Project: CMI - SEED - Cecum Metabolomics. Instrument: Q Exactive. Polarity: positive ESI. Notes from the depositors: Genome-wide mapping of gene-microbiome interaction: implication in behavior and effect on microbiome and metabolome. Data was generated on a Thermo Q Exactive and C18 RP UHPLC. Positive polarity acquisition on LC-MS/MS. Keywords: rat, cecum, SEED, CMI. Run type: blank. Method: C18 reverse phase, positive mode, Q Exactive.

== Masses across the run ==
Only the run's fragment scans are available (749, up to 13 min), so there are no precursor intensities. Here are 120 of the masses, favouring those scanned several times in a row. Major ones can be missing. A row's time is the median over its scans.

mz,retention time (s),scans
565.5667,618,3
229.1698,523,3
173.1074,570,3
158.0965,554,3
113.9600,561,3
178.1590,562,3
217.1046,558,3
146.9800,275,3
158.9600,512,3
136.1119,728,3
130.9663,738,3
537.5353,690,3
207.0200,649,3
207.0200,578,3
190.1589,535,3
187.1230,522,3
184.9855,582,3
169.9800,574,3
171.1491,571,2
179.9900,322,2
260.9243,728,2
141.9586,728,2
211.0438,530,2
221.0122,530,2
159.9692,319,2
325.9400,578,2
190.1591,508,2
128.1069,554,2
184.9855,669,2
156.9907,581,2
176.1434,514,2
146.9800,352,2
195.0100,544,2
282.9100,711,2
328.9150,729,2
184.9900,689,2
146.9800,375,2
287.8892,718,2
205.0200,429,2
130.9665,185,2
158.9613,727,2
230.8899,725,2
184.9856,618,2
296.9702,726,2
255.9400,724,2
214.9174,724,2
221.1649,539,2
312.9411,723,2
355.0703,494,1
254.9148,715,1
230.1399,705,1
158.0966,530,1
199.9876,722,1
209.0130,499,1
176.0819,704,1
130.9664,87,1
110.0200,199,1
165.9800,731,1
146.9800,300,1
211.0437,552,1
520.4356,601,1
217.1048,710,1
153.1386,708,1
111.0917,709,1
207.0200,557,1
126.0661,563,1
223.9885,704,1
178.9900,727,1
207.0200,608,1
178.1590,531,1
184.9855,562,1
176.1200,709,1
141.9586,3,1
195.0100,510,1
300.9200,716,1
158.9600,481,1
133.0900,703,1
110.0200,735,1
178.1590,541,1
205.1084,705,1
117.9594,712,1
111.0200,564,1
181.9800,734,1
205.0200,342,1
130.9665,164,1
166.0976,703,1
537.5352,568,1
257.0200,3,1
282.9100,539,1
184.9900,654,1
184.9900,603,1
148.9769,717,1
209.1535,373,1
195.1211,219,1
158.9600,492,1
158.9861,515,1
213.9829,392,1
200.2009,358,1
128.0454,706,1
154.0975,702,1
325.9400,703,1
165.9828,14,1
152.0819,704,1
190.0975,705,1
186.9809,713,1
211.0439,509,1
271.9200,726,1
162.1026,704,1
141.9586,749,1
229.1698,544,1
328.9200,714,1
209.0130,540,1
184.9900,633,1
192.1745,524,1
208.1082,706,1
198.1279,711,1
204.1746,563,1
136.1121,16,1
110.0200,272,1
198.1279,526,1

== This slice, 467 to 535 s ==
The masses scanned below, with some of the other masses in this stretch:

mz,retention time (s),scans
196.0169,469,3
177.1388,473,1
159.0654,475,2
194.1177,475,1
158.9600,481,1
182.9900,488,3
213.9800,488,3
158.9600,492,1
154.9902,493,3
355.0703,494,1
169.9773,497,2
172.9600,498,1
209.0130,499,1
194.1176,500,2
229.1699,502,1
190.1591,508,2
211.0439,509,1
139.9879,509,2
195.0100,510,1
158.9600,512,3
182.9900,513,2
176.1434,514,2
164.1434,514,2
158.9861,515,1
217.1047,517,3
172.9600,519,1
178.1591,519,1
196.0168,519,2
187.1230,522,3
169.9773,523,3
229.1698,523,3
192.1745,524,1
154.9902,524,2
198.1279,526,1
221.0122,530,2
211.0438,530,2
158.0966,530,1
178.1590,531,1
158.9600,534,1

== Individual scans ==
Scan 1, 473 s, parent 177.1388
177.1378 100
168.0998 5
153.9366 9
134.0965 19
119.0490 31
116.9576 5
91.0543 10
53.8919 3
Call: C11H17N2+; most likely C11H16N2 as [M+H]+. No structure assigned.

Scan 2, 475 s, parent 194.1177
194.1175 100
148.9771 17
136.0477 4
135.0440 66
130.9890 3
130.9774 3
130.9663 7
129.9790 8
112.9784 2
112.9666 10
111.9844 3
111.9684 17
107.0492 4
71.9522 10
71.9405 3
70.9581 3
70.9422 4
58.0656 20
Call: C11H16NO2+; most likely C11H16NO2 as [M]+. No structure assigned. Confidence 0.75.
Fragment ions: m/z 194.1175 C11H16NO2+ precursor; m/z 135.0440 C8H7O2+ (C3H9N lost); m/z 107.0492 C7H7O+ (C4H9NO lost); m/z 58.0656 C3H8N+ (C8H8O2 lost)
Candidates for C11H16NO2 [M]+, with the chance of each: (4-carboxyphenyl)methyl-trimethylazanium, C[N+](C)(C)Cc1ccc(C(=O)O)cc1, p=53%; something else, p=47%

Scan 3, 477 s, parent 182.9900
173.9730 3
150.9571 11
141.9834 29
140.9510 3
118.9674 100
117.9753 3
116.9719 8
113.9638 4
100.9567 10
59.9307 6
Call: Likely inorganic or metal-containing ion. Confidence 0.80.

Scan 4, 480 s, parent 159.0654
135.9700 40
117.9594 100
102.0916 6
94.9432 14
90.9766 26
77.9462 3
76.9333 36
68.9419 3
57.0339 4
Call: Likely inorganic or metal-containing ion. Confidence 0.80.

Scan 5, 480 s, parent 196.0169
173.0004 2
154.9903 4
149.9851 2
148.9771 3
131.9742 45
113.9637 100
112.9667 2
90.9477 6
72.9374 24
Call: Likely inorganic or metal-containing ion. Confidence 0.80.

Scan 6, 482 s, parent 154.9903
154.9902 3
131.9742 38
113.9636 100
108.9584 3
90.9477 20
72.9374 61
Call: Likely inorganic or metal-containing ion. Confidence 0.80.

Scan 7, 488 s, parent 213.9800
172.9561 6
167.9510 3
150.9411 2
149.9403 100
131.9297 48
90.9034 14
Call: Likely inorganic or metal-containing ion. Confidence 0.80.

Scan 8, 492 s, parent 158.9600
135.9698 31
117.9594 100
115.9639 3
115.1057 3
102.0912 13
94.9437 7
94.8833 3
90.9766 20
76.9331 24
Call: Likely inorganic or metal-containing ion. Confidence 0.80.

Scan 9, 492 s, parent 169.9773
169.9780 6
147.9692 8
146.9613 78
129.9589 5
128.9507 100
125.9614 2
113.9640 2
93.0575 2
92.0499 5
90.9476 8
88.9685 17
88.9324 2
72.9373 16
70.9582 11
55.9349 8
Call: Likely inorganic or metal-containing ion. Confidence 0.80.

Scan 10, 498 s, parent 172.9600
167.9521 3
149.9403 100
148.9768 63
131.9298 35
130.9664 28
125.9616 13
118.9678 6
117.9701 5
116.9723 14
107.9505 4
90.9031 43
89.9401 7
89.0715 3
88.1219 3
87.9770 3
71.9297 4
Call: Likely inorganic or metal-containing ion. Confidence 0.80.

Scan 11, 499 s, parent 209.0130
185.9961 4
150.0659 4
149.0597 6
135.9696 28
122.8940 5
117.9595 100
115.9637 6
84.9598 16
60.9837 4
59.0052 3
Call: Likely inorganic or metal-containing ion. Confidence 0.80.

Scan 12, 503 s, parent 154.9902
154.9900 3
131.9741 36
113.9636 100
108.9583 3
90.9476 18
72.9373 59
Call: Likely inorganic or metal-containing ion. Confidence 0.80.

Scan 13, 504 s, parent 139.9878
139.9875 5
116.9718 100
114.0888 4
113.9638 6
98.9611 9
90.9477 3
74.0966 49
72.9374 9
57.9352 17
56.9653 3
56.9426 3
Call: Likely inorganic or metal-containing ion. This scan alone may not settle the call. Confidence 0.78.

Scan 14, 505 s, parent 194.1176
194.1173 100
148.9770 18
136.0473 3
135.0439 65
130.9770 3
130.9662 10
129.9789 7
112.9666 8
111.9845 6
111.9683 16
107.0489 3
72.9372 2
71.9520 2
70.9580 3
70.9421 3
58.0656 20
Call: C11H16NO2+; most likely C11H16NO2 as [M]+. No structure assigned. Confidence 0.75.
Fragment ions: m/z 194.1173 C11H16NO2+ precursor; m/z 135.0439 C8H7O2+ (C3H9N lost); m/z 107.0489 C7H7O+ (C4H9NO lost); m/z 58.0656 C3H8N+ (C8H8O2 lost)
Candidates for C11H16NO2 [M]+, with the chance of each: (4-carboxyphenyl)methyl-trimethylazanium, C[N+](C)(C)Cc1ccc(C(=O)O)cc1, p=53%; something else, p=47%

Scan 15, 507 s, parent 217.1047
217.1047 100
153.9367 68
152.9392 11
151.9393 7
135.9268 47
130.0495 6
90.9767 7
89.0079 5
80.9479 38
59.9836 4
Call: Likely inorganic or metal-containing ion. Confidence 0.80.

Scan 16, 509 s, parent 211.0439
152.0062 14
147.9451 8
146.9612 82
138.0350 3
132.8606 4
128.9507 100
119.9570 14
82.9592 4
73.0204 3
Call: Likely inorganic or metal-containing ion. Confidence 0.80.

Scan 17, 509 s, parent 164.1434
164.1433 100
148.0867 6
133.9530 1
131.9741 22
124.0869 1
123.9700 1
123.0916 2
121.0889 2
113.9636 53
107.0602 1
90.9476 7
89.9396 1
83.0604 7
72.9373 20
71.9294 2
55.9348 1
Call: Likely inorganic or metal-containing ion. This scan alone may not settle the call. Confidence 0.78.

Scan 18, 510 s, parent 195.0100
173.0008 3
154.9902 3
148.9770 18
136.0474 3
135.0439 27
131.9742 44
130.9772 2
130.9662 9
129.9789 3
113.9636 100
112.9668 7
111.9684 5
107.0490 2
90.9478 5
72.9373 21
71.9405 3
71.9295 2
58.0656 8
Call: Likely inorganic or metal-containing ion. Confidence 0.80.

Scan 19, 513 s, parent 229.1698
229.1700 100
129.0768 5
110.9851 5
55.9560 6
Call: Ion formula probably C15H21N2+. This scan alone may not settle the call.

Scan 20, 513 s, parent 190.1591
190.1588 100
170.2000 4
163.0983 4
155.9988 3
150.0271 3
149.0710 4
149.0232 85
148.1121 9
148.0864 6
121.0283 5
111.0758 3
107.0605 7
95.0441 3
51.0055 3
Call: The ion is C13H20N+. This scan alone may not settle the call.

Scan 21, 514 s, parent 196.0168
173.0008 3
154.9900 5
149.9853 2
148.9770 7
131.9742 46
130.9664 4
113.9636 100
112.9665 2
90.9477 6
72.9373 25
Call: Likely inorganic or metal-containing ion. Confidence 0.80.

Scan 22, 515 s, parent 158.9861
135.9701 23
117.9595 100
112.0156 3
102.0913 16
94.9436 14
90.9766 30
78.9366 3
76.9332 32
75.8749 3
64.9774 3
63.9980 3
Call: Likely inorganic or metal-containing ion. Confidence 0.80.

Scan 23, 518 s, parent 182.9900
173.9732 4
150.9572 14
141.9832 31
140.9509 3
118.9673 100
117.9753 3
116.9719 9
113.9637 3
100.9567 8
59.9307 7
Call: Likely inorganic or metal-containing ion. Confidence 0.80.

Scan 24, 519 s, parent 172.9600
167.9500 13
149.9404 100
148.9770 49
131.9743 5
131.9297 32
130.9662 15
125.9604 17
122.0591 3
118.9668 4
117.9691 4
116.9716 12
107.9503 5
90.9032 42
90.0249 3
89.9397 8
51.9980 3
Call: Likely inorganic or metal-containing ion. Confidence 0.80.

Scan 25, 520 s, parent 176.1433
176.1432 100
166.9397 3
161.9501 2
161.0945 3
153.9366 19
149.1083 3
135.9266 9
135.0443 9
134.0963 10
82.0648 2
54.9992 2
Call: The ion is C12H18N+. This scan alone may not settle the call.

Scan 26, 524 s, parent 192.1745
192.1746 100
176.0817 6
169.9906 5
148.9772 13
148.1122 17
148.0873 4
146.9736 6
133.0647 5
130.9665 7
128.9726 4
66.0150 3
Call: The ion is C13H22N+. This scan alone may not settle the call.

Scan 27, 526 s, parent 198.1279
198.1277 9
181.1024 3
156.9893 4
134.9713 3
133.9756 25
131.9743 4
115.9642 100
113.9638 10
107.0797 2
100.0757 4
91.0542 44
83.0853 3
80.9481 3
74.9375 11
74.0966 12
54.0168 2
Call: The ion is C14H16N+. Much of the strong signal is not assigned to this ion.

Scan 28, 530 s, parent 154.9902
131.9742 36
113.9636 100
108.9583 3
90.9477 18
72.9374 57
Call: Likely inorganic or metal-containing ion. Confidence 0.80.

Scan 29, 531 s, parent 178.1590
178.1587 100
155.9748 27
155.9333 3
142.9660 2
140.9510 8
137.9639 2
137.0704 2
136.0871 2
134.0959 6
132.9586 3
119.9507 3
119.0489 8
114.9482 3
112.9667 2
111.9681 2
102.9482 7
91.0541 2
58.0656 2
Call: The ion is C12H20N+. This scan alone may not settle the call.

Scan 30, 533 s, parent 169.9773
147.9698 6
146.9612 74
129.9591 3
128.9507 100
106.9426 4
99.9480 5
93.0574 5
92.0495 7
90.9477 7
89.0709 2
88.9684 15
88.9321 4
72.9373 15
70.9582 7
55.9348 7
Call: Likely inorganic or metal-containing ion. Confidence 0.80.

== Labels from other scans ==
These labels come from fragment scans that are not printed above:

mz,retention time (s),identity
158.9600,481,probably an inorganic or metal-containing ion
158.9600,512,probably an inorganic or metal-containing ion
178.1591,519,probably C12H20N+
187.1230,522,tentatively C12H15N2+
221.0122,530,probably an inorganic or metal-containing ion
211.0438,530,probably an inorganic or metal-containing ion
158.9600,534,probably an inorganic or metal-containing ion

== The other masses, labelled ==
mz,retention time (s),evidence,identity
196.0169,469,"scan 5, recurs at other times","probably an inorganic or metal-containing ion (perhaps background, or a peak's tail)"
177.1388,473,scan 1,probably C11H16N2 [M+H]+
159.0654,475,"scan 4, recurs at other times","probably an inorganic or metal-containing ion (perhaps background, or a peak's tail)"
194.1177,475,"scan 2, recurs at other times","probably C11H16NO2 [M]+ (perhaps background, or a peak's tail)"
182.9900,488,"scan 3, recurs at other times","probably an inorganic or metal-containing ion (perhaps background, or a peak's tail)"
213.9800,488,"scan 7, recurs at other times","probably an inorganic or metal-containing ion (perhaps background, or a peak's tail)"
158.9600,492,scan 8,probably an inorganic or metal-containing ion
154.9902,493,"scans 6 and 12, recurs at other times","probably an inorganic or metal-containing ion (perhaps background, or a peak's tail)"
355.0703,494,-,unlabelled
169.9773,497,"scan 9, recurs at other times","probably an inorganic or metal-containing ion (perhaps background, or a peak's tail)"
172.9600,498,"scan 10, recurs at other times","probably an inorganic or metal-containing ion (perhaps background, or a peak's tail)"
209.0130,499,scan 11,probably an inorganic or metal-containing ion
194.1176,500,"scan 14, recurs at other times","probably C11H16NO2 [M]+ (perhaps background, or a peak's tail)"
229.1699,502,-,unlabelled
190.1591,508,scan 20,probably C13H20N+
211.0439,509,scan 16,probably an inorganic or metal-containing ion
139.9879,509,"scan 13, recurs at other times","probably an inorganic or metal-containing ion (perhaps background, or a peak's tail)"
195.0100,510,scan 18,probably an inorganic or metal-containing ion
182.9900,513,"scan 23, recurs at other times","probably an inorganic or metal-containing ion (perhaps background, or a peak's tail)"
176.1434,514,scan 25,probably C12H18N+
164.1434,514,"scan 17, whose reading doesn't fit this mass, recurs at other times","unlabelled (perhaps background, or a peak's tail)"
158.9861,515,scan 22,probably an inorganic or metal-containing ion
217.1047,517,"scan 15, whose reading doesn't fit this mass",unlabelled
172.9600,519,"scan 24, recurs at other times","probably an inorganic or metal-containing ion (perhaps background, or a peak's tail)"
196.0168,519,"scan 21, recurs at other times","probably an inorganic or metal-containing ion (perhaps background, or a peak's tail)"
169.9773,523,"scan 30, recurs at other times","probably an inorganic or metal-containing ion (perhaps background, or a peak's tail)"
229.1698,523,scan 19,tentatively C15H21N2+
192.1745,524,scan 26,probably C13H22N+
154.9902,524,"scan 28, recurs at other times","probably an inorganic or metal-containing ion (perhaps background, or a peak's tail)"
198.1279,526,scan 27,probably C14H16N+ (the spectrum may be mixed)
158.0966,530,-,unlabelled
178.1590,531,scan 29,probably C12H20N+